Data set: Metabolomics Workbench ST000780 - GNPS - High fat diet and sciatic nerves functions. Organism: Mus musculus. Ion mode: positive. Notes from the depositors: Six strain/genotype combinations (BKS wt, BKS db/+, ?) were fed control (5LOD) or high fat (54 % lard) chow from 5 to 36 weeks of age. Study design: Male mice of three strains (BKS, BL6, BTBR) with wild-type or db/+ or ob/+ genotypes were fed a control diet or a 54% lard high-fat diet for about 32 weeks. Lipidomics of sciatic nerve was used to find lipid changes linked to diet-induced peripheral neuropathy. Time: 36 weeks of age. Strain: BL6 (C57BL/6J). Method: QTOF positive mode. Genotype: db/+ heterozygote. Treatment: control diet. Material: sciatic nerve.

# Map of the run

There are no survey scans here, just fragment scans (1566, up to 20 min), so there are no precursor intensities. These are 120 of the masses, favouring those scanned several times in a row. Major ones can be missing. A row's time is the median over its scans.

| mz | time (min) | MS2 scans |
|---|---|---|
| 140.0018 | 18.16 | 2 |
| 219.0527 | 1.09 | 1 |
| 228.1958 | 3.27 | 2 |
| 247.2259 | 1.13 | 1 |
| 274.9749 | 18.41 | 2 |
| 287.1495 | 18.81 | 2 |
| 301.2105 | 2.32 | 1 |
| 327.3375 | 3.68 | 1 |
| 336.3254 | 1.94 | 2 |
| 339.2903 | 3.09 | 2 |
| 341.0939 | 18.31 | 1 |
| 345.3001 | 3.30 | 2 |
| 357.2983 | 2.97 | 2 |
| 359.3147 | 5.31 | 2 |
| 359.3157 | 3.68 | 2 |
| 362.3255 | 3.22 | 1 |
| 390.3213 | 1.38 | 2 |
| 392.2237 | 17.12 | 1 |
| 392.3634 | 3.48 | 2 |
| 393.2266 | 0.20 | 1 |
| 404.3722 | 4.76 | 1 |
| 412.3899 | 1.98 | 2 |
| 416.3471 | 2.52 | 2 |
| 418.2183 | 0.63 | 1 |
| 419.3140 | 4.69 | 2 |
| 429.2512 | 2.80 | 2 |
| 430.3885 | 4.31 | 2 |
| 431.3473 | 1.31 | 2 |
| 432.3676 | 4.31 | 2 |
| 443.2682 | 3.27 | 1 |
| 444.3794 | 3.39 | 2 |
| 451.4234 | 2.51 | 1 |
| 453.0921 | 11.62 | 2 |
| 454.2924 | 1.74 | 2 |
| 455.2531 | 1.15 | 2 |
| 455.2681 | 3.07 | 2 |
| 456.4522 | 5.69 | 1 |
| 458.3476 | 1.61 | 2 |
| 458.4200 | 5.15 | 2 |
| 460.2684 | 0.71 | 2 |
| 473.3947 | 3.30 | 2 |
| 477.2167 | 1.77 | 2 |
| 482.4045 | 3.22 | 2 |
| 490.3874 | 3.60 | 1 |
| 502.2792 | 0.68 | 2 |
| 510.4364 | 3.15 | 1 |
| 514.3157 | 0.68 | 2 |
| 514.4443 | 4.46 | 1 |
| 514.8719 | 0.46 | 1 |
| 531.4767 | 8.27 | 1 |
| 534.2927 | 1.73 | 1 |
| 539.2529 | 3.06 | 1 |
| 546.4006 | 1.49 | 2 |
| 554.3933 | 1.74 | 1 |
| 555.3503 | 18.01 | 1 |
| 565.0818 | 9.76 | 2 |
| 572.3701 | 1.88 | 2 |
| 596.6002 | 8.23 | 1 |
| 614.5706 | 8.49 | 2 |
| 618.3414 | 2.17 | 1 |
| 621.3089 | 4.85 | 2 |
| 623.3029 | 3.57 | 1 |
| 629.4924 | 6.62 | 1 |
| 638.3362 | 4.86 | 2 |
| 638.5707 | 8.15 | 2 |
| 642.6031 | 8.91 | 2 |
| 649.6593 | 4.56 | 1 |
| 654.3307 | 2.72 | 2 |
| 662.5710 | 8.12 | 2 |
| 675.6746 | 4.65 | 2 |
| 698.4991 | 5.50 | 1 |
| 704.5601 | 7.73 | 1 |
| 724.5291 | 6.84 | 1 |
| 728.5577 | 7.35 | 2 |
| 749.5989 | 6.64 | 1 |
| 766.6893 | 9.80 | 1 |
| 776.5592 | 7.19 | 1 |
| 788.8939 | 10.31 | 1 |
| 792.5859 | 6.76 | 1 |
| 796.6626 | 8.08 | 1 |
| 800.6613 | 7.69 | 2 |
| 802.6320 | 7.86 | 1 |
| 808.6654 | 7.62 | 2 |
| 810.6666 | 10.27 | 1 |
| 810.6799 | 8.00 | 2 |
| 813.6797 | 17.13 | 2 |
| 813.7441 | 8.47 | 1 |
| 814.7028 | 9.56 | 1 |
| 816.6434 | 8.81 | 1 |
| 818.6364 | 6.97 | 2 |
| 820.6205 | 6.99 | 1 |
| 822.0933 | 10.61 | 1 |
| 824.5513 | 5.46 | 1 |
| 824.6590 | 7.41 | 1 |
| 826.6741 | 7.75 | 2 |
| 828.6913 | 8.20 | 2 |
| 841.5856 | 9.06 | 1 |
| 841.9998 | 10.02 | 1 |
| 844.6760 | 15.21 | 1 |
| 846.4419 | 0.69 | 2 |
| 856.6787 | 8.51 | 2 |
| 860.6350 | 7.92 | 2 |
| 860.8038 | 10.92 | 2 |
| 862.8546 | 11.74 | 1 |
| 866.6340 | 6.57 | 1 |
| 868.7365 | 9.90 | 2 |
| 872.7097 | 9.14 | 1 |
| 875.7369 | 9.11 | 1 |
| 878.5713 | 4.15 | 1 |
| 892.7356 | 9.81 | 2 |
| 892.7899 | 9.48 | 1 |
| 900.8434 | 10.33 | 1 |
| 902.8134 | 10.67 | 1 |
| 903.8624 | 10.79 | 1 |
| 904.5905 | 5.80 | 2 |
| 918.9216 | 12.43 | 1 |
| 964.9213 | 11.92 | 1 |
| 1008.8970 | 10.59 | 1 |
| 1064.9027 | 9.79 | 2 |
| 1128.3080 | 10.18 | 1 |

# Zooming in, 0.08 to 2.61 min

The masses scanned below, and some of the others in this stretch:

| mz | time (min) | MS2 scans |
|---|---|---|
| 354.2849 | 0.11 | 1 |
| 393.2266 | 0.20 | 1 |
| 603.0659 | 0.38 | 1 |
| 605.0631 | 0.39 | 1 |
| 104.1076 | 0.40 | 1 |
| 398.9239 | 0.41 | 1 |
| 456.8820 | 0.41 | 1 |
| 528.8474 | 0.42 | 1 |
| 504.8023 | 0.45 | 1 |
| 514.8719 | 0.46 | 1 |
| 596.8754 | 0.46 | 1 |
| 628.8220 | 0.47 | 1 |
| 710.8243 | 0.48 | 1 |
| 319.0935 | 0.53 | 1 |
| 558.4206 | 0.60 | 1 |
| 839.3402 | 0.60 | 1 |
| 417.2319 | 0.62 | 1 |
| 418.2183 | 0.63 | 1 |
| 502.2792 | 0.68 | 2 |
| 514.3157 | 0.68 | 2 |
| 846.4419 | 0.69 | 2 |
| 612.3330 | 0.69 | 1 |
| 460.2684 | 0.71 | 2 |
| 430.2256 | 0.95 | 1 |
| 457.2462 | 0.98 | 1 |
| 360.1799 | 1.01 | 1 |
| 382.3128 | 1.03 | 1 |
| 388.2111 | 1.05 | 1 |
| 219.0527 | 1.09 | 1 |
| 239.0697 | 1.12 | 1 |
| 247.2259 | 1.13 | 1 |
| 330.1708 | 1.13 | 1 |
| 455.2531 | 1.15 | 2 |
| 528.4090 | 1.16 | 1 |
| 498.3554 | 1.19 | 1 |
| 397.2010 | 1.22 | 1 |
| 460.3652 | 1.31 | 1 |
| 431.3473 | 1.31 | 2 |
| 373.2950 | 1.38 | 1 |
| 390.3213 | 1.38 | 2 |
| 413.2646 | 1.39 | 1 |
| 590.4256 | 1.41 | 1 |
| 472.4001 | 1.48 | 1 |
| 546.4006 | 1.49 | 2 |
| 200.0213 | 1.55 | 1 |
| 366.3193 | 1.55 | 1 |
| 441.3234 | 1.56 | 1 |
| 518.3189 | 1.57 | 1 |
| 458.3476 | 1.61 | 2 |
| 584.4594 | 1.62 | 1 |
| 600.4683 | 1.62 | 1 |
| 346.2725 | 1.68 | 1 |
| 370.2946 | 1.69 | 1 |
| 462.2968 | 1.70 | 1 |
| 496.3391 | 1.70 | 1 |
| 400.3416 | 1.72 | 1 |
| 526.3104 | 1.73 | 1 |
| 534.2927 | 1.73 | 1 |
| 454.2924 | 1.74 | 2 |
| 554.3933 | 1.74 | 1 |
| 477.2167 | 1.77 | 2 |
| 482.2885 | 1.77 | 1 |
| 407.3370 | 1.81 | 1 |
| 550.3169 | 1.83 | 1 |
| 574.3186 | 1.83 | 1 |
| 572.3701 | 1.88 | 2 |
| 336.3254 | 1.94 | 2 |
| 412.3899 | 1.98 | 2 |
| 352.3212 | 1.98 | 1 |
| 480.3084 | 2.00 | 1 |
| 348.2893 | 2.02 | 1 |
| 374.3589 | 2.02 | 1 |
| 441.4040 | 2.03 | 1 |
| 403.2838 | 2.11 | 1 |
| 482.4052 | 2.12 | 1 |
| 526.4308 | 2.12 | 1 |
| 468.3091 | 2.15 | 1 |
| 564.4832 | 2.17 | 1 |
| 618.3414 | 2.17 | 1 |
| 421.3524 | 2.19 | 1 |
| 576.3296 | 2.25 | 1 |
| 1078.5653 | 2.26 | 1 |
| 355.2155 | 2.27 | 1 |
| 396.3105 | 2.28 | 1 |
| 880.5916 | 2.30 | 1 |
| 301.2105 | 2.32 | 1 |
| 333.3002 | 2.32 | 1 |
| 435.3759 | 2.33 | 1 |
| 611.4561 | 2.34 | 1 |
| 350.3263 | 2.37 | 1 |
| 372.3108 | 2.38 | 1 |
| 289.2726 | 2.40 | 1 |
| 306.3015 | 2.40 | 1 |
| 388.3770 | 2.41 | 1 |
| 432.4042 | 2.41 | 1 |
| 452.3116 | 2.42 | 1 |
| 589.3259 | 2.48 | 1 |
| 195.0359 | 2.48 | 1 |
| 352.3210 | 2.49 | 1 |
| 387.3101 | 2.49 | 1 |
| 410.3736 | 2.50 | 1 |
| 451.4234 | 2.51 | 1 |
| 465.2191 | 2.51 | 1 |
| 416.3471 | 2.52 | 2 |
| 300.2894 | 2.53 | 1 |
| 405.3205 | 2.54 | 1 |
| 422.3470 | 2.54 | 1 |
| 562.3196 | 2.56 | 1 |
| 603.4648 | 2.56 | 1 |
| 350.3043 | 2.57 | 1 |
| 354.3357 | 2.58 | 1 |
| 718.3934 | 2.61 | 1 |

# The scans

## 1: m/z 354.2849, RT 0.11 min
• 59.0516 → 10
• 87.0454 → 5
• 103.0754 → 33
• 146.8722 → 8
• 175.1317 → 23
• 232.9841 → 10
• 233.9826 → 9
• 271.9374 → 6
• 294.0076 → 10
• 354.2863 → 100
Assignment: No annotation.

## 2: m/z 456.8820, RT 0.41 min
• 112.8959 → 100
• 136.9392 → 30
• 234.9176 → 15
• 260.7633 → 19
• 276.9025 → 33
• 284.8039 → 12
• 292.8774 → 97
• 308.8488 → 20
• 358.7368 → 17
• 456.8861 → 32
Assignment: Likely inorganic or metal-containing ion. Estimated probability 0.80.

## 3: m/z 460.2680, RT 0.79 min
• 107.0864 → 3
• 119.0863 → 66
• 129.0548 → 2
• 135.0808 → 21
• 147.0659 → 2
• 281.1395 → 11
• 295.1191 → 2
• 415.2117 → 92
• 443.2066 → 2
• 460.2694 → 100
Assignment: Best ion formula, uncertain: C26H38NO6+. Estimated probability 0.59.
Assigned peaks:
119.0863 C9H11+
135.0808 C9H11O+
281.1395 C15H21O5+
415.2117 C24H31O6+
460.2694 C26H38NO6+ (precursor)

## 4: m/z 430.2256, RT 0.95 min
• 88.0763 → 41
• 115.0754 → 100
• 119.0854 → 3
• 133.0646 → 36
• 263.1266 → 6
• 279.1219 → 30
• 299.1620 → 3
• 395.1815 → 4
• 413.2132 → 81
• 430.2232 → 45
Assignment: Best ion formula, uncertain: C21H36NO6S+. The call may need more than this one scan. Estimated probability 0.64.
Assigned peaks:
88.0763 C4H10NO+
115.0754 C6H11O2+
133.0646 C9H9O+
263.1266 C15H19O4+
279.1219 C15H19O5+
430.2232 C21H36NO6S+ (precursor)

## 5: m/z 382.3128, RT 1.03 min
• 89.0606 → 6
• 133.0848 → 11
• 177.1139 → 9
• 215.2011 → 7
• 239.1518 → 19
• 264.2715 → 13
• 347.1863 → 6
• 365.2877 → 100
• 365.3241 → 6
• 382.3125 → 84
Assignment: Mass differences fit NH3 to 365.2877. Small ions: 89.0606 C4H9O2+.

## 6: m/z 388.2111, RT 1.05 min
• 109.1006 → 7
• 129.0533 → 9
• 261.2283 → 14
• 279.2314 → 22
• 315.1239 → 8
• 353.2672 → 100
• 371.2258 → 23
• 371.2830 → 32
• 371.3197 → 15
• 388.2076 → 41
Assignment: Best ion formula, uncertain: C22H30NO5+. The call may need more than this one scan. Some main peaks are unassigned, so the spectrum may be mixed.

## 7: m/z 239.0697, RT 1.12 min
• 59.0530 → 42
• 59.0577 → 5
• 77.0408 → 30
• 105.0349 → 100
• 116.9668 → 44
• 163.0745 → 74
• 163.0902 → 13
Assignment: Best ion formula, uncertain: C15H11O3+. The call may need more than this one scan.

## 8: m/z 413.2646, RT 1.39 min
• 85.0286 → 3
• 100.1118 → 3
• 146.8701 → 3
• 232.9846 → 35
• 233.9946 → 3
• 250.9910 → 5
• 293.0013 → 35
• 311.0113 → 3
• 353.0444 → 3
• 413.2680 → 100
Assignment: Best ion formula, uncertain: C24H38NaO4+.

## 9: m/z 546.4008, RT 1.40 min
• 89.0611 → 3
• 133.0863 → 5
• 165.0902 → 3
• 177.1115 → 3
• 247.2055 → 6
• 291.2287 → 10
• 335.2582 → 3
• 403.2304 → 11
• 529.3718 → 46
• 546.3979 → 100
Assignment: Ion C29H56NO8+, likely [M+NH4]+ of C29H52O8; structure open. Estimated probability 0.99.
Ranked candidates for C29H52O8 [M+NH4]+:
CCCCCCC(C)(C)c1ccc(OCCOCCOCCOCCOCCOCCOCCO)cc1, p=0.31
CCCCCCCCCc1ccc(OCCOCCOCCOCCOCCOCCOCCO)cc1, p=0.15
CCC(C)CCC(CC)c1ccc(OCCOCCOCCOCCOCCOCCOCCO)cc1, p=0.05
CC(C)CCCCCCc1ccc(OCCOCCOCCOCCOCCOCCOCCO)cc1, p=0.04
not listed, p=0.45
Assigned peaks:
165.0902 C10H13O2+
247.2055 C17H27O+
529.3718 C29H53O8+
546.3979 C29H56NO8+ (precursor)

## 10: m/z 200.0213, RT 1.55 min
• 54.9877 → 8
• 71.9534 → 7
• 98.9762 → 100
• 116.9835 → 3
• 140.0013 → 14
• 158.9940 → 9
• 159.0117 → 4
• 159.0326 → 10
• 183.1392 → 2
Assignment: Probably not a sample metabolite as such: calcium adduct ion, CaC6H10NO4+. Estimated probability 0.80.

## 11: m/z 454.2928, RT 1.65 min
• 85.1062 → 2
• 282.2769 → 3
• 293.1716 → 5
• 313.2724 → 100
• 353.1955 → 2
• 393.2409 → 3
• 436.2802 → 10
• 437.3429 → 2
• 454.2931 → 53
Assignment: Level 3: LPE 16:0 | C21H44NO7P | [M+H]+. Branching and the place of the chain on the backbone are not determined.
Assigned peaks:
313.2724 C19H37O3+
436.2802 C21H43NO6P+
454.2931 C21H45NO7P+ (precursor)

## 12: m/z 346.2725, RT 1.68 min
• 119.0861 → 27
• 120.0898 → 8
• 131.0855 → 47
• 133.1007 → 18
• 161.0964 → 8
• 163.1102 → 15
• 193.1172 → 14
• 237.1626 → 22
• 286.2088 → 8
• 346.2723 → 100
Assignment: Composition C22H36NO2+; not identified further. Estimated probability 0.94.
Assigned peaks:
119.0861 C9H11+
131.0855 C10H11+
133.1007 C10H13+
161.0964 C11H13O+
346.2723 C22H36NO2+ (precursor)

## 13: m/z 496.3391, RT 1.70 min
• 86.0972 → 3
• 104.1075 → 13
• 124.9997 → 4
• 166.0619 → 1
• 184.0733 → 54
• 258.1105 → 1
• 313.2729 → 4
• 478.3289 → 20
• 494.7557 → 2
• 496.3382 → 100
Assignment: [M+H]+ of LPC 16:0, C24H50NO7P (rule-based lipid annotation).
Assigned peaks:
86.0972 C5H12N+
104.1075 C5H14NO+
124.9997 C2H6O4P+
184.0733 C5H15NO4P+
313.2729 C19H37O3+
478.3289 C24H49NO6P+
496.3382 C24H51NO7P+ (precursor)

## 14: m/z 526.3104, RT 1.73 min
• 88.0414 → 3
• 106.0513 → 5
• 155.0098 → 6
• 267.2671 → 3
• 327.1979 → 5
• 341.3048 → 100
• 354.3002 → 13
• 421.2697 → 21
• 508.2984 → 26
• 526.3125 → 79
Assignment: Tentative: LPS 18:0 (C24H48NO9P, [M+H]+). The spectrum gives chain length, not branching or attachment site.
Assigned peaks:
155.0098 C3H8O5P+
267.2671 C18H35O+
341.3048 C21H41O3+
354.3002 C21H40NO3+
421.2697 C21H42O6P+
526.3125 C24H49NO9P+ (precursor)

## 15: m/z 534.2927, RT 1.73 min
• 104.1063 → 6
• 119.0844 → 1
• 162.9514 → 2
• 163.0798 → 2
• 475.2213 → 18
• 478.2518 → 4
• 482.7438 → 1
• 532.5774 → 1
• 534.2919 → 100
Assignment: Comes out with scan 13, and the two masses fit one molecule, C24H50NO7P, as [M+H]+ there and [M+K]+ here. Without that clue: Mass differences fit C3H9N to 475.2213. Small ions: 104.1063 C5H14NO+. Possible markers: 104.1063 (choline).

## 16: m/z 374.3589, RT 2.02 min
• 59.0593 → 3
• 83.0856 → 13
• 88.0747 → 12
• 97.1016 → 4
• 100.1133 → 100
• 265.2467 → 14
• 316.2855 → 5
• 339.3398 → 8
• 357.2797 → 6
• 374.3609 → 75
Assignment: Small ions: 100.1133 C6H14N+, 83.0856 C6H11+.

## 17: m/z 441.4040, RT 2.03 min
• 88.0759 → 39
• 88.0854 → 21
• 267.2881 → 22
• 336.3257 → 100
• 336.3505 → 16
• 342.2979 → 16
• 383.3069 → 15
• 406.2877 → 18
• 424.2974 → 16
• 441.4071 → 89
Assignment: Best ion formula, uncertain: C26H53N2O3+.

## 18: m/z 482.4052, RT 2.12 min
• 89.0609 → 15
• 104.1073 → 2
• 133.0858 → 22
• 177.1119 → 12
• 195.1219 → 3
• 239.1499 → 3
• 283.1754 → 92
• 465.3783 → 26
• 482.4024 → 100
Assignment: Ion C25H56NO7+, likely [M+NH4]+ of C25H52O7; structure open. Estimated probability 0.94.
Ranked candidates for C25H52O7 [M+NH4]+:
CCCCCCCCCCCCCOCCOCCOCCOCCOCCOCCO, p=0.20
CCCCCCCCCCCC(C)OCCOCCOCCOCCOCCOCCO (in silico), p=0.10
not listed, p=0.70
Assigned peaks:
283.1754 C12H27O7+
465.3783 C25H53O7+
482.4024 C25H56NO7+ (precursor)

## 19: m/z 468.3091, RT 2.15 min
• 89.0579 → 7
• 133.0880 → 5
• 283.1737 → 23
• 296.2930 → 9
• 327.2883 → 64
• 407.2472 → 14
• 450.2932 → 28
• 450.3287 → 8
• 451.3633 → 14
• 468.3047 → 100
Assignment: lysophosphatidylethanolamine; LPE 17:0; C22H46NO7P; [M+H]+.
Assigned peaks:
327.2883 C20H39O3+
468.3047 C22H47NO7P+ (precursor)

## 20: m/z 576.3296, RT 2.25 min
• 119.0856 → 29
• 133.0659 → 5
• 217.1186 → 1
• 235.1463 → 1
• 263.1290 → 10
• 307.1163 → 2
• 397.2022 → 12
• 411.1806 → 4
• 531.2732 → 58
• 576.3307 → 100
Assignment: Ranked ion formulas (unconfirmed): C28H51NO9P+ 0.39; C35H46NO6+ 0.33. Mass differences fit C2H7N to 531.2732. Small ions: 119.0856 C9H11+.

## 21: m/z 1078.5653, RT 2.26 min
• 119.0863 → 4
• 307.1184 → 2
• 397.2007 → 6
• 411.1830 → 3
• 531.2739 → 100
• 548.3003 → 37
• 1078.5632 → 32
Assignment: Best ion formula, uncertain: C66H80NO12+. Another ion of the same compound would help confirm this. Some main peaks are unassigned, so the spectrum may be mixed.

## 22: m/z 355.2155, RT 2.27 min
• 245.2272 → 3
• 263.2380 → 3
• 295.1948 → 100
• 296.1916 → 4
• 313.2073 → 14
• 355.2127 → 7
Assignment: Mass differences fit C2H2O to 313.2073, C2H4O2 to 295.1948.

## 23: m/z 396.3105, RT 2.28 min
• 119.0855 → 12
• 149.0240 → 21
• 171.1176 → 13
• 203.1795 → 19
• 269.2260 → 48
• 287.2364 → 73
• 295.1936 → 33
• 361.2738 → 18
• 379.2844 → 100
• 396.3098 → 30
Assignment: A weak lead: MG 20:4, C23H38O4, [M+NH4]+. Estimated probability 0.65.
Assigned peaks:
119.0855 C9H11+
149.0240 C8H5O3+
171.1176 C13H15+
203.1795 C15H23+
269.2260 C20H29+
287.2364 C20H31O+
361.2738 C23H37O3+
379.2844 C23H39O4+
396.3098 C23H42NO4+ (precursor)

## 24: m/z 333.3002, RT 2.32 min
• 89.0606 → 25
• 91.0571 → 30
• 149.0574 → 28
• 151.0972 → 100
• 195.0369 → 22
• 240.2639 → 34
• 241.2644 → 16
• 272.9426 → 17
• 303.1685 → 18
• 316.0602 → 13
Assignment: Best ion formula, uncertain: C19H41O4+. A better scan would help confirm this.

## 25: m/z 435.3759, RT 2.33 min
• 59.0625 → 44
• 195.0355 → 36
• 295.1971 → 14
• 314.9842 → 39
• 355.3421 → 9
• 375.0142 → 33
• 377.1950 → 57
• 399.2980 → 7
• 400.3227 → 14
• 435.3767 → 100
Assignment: Best ion formula, uncertain: C23H51N2O5+. Another ion of the same compound would help confirm this.

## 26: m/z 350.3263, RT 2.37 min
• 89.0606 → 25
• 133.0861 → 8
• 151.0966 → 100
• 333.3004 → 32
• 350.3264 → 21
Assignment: [M+NH4]+ of C19H40O4; a weak lead is 2-[2-(2-tridecoxyethoxy)ethoxy]ethanol, CCCCCCCCCCCCCOCCOCCOCCO or something close to it. Estimated probability 0.51.
Assigned peaks:
151.0966 C6H15O4+
333.3004 C19H41O4+
350.3264 C19H44NO4+ (precursor)

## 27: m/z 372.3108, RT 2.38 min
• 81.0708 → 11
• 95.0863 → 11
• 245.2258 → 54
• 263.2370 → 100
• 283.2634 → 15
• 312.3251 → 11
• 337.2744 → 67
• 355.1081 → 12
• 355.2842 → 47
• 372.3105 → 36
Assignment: Composition C21H42NO4+; not identified further. Estimated probability 1.00.
Assigned peaks:
81.0708 C6H9+
95.0863 C7H11+
245.2258 C18H29+
263.2370 C18H31O+
283.2634 C18H35O2+
337.2744 C21H37O3+
355.2842 C21H39O4+
372.3105 C21H42NO4+ (precursor)

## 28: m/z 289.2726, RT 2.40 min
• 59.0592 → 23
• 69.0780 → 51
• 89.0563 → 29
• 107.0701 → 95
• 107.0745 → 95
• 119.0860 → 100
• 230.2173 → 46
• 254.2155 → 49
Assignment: Best ion formula, uncertain: C17H37O3+. A better scan would help confirm this.

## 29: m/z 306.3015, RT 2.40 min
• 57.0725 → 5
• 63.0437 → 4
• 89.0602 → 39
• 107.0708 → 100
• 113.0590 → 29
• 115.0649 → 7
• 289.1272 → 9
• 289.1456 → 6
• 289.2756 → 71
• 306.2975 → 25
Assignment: Ion C17H40NO3+, likely [M+NH4]+ of C17H36O3; structure open. Estimated probability 0.94. Likely class: Organooxygen compounds.
Ranked candidates for C17H36O3 [M+NH4]+:
2-(2-tridecoxyethoxy)ethanol, CCCCCCCCCCCCCOCCOCCO, p=0.44
2-[2-(11-methyldodecoxy)ethoxy]ethanol, CC(C)CCCCCCCCCCOCCOCCO, p=0.03
not listed, p=0.53
Assigned peaks:
107.0708 C4H11O3+
289.2756 C17H37O3+
306.2975 C17H40NO3+ (precursor)

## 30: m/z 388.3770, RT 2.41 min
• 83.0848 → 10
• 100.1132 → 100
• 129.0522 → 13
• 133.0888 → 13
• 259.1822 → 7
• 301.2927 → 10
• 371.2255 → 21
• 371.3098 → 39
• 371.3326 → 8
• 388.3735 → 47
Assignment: Small ions: 100.1132 C6H14N+, 83.0848 C6H11+.

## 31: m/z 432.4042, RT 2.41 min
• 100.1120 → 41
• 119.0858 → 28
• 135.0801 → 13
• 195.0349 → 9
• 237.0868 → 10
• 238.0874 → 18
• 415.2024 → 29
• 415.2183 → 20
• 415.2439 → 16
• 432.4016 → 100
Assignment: Small ions: 119.0858 C9H11+, 100.1120 C6H14N+.

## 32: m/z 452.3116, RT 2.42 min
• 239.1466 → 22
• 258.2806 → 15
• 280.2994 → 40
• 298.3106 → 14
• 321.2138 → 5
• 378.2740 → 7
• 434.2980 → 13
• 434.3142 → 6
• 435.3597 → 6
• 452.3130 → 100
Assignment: A weak lead: LPE O-17:1, C22H46NO6P, [M+H]+. A better scan would help confirm this. Estimated probability 0.55.
Assigned peaks:
258.2806 C16H36NO+
280.2994 C19H38N+
298.3106 C19H40NO+
452.3130 C22H47NO6P+ (precursor)

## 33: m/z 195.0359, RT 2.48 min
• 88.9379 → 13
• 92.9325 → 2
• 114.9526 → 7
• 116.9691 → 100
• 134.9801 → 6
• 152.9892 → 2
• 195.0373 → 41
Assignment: Likely inorganic or metal-containing ion. Estimated probability 0.80.

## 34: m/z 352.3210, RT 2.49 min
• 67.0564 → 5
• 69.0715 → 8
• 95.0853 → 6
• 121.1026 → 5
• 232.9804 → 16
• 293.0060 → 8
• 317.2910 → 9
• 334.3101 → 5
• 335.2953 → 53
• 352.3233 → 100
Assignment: Composition C22H42NO2+; not identified further. Estimated probability 1.00.
Assigned peaks:
95.0853 C7H11+
334.3101 C22H40NO+
335.2953 C22H39O2+
352.3233 C22H42NO2+ (precursor)

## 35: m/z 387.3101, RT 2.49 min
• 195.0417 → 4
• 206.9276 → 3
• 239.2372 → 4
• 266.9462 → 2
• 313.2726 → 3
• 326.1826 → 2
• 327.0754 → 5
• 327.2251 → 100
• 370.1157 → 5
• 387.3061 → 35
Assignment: Best ion formula, uncertain: C22H43O5+. Another ion of the same compound would help confirm this. Some main peaks are unassigned, so the spectrum may be mixed.

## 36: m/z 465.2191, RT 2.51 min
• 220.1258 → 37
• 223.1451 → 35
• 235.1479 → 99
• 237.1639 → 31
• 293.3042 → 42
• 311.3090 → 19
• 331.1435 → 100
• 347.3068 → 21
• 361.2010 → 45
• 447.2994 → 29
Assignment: Ranked ion formulas (unconfirmed): C27H33N2O3S+ 0.11.

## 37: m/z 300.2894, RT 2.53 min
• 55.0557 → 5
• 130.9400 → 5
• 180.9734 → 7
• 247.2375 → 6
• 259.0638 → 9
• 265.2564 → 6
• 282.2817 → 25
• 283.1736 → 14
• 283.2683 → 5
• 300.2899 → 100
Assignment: Composition C18H38NO2+; not identified further. A better scan would help confirm this.

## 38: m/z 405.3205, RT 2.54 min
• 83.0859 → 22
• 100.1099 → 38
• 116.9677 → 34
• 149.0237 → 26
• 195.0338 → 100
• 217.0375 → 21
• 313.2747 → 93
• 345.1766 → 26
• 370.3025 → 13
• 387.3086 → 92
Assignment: Small ions: 83.0859 C6H11+.

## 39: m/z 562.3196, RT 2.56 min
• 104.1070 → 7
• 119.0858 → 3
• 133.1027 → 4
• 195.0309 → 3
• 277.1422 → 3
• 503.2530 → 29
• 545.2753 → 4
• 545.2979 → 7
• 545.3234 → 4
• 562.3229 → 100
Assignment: Mass differences fit NH3 to 545.2979. Small ions: 119.0858 C9H11+, 104.1070 C5H14NO+. Possible markers: 104.1070 (choline).

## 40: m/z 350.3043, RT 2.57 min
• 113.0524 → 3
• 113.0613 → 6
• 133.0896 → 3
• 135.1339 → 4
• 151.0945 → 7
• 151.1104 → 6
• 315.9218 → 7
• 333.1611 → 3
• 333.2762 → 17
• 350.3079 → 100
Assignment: Best ion formula, uncertain: C22H40NO2+. A better scan would help confirm this.

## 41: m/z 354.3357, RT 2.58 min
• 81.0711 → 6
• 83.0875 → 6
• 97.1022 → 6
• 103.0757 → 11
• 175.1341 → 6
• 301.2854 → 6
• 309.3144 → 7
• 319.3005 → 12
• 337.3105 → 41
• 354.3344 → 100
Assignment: Composition C22H44NO2+; not identified further. A better scan would help confirm this. Estimated probability 0.95.
Assigned peaks:
81.0711 C6H9+
97.1022 C7H13+
103.0757 C5H11O2+
309.3144 C21H41O+
319.3005 C22H39O+
337.3105 C22H41O2+
354.3344 C22H44NO2+ (precursor)

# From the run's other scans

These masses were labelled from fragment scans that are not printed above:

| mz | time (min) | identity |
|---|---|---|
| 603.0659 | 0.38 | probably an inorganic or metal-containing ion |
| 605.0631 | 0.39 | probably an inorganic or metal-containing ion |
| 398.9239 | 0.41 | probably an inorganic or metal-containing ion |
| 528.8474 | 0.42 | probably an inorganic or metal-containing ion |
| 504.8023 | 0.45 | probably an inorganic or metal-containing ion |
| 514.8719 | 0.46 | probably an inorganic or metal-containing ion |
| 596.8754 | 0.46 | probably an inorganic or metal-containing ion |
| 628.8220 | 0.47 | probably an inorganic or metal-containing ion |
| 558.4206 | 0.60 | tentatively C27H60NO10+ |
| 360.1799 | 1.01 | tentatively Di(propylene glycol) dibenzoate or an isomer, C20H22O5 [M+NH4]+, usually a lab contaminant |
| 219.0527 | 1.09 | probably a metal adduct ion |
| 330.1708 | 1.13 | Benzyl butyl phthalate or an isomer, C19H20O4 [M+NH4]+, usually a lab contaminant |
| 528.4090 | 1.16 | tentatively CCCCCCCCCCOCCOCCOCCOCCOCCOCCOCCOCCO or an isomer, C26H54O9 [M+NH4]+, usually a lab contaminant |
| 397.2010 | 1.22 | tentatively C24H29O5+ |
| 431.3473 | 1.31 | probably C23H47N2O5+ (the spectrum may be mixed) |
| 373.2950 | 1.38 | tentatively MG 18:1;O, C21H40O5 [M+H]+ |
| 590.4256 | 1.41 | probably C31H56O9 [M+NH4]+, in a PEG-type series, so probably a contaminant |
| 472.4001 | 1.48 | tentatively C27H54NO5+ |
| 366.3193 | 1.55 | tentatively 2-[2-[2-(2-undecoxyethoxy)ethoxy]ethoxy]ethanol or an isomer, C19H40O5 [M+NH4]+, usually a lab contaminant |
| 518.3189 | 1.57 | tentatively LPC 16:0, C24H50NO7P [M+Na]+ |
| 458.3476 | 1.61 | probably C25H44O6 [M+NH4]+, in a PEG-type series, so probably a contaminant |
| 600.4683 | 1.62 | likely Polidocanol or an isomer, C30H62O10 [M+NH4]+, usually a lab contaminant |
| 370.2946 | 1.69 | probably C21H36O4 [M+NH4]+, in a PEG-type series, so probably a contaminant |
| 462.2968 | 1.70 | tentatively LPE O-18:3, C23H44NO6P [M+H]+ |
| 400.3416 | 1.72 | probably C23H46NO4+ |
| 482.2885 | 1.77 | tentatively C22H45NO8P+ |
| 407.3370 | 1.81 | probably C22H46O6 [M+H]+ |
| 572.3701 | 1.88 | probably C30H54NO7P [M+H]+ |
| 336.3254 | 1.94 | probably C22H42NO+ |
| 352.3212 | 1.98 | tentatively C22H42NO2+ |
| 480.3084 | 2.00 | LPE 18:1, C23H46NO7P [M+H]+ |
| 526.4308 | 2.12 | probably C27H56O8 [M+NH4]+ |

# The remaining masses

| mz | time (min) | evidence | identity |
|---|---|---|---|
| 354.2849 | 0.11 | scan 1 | unassigned |
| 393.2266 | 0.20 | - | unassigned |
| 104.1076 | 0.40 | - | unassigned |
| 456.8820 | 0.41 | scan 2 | probably an inorganic or metal-containing ion |
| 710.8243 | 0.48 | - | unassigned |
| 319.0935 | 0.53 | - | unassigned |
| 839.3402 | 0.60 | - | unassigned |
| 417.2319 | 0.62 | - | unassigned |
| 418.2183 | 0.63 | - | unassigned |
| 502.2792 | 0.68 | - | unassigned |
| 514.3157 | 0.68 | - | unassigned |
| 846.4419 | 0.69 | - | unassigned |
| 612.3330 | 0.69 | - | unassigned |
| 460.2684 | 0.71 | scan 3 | tentatively C26H38NO6+ |
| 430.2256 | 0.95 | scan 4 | tentatively C21H36NO6S+ |
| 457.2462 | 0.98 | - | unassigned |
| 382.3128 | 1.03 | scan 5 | unassigned |
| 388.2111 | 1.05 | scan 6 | tentatively C22H30NO5+ (the spectrum may be mixed) |
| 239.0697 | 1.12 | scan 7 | tentatively C15H11O3+ |
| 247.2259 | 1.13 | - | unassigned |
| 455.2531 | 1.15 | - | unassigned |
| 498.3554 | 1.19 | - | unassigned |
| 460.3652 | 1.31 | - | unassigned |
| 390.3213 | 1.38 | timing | probably [M+NH4]+ of the molecule that gives 373.2950 (tentatively MG 18:1;O) |
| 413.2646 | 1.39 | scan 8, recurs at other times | tentatively C24H38NaO4+ (perhaps background, or a peak's tail) |
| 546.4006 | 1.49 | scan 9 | probably C29H52O8 [M+NH4]+, in a PEG-type series, so probably a contaminant |
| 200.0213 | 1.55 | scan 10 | probably a calcium adduct ion |
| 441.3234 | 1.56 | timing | probably [M+H]+ of the molecule that gives 458.3476 (C25H44O6), in a PEG-type series, so probably a contaminant |
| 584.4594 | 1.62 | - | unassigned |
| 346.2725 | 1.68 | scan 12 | C22H36NO2+ |
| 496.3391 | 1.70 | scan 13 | LPC 16:0, C24H50NO7P [M+H]+ |
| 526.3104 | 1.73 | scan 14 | tentatively LPS 18:0 or an isomer, C24H48NO9P [M+H]+ |
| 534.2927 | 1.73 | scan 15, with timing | probably [M+K]+ of the molecule that gives 496.3391 (LPC 16:0) |
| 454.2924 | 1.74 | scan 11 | LPE 16:0, C21H44NO7P [M+H]+ |
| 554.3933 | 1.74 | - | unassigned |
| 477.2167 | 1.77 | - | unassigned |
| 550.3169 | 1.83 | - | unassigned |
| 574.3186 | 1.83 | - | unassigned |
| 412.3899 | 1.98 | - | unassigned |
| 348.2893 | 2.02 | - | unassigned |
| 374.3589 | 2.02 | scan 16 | unassigned |
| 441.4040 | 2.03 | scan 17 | tentatively C26H53N2O3+ |
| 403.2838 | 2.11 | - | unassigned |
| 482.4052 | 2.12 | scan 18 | probably C25H52O7 [M+NH4]+ |
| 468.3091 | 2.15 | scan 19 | LPE 17:0, C22H46NO7P [M+H]+ |
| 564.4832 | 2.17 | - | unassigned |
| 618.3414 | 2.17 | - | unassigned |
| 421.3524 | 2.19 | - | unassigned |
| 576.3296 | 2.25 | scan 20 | unassigned |
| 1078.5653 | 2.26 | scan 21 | tentatively C66H80NO12+ (the spectrum may be mixed) |
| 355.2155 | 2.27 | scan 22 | unassigned |
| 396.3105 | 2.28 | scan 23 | tentatively MG 20:4, C23H38O4 [M+NH4]+ |
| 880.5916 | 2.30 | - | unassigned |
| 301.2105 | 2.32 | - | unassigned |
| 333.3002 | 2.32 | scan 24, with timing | probably [M+H]+ of the molecule that gives 350.3263 (tentatively 2-[2-(2-tridecoxyethoxy)ethoxy]ethanol or an isomer), usually a lab contaminant |
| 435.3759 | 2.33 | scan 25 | tentatively C23H51N2O5+ |
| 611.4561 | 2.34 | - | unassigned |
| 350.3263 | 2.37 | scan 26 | tentatively 2-[2-(2-tridecoxyethoxy)ethoxy]ethanol or an isomer, C19H40O4 [M+NH4]+, usually a lab contaminant |
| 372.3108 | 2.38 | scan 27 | C21H42NO4+ |
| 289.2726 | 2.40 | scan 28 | tentatively C17H37O3+ |
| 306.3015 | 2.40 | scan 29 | probably C17H36O3 [M+NH4]+ |
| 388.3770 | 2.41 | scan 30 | unassigned |
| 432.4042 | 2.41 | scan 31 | unassigned |
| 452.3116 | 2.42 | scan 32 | tentatively LPE O-17:1, C22H46NO6P [M+H]+ |
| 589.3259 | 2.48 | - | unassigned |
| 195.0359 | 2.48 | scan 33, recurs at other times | probably an inorganic or metal-containing ion (perhaps background, or a peak's tail) |
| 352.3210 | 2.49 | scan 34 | C22H42NO2+ |
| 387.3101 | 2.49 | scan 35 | tentatively C22H43O5+ (the spectrum may be mixed) |
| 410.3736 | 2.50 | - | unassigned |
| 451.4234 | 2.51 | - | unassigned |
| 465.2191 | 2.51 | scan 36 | unassigned |
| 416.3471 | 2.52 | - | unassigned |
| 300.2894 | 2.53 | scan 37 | probably C18H38NO2+ |
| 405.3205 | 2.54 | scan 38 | unassigned |
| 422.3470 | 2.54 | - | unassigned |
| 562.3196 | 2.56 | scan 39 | unassigned |
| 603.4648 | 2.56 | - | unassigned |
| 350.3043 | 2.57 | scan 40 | tentatively C22H40NO2+ |
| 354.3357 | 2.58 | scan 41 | probably C22H44NO2+ |
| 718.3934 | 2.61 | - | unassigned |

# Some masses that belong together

- At 1.38 min, 2 masses probably come from one molecule, tentatively MG 18:1;O (C21H40O5): 373.2950 [M+H]+ and 390.3213 [M+NH4]+.
- At 1.61 min, 2 masses probably come from one molecule, C25H44O6, in a PEG-type series, so probably a contaminant: 458.3476 [M+NH4]+ and 441.3234 [M+H]+.
- At 1.70 min, 2 masses probably come from one molecule, LPC 16:0 (C24H50NO7P): 496.3391 [M+H]+ and 534.2927 [M+K]+.
- At 2.37 min, 2 masses probably come from one molecule, tentatively 2-[2-(2-tridecoxyethoxy)ethoxy]ethanol or an isomer (C19H40O4), usually a lab contaminant: 350.3263 [M+NH4]+ and 333.3002 [M+H]+.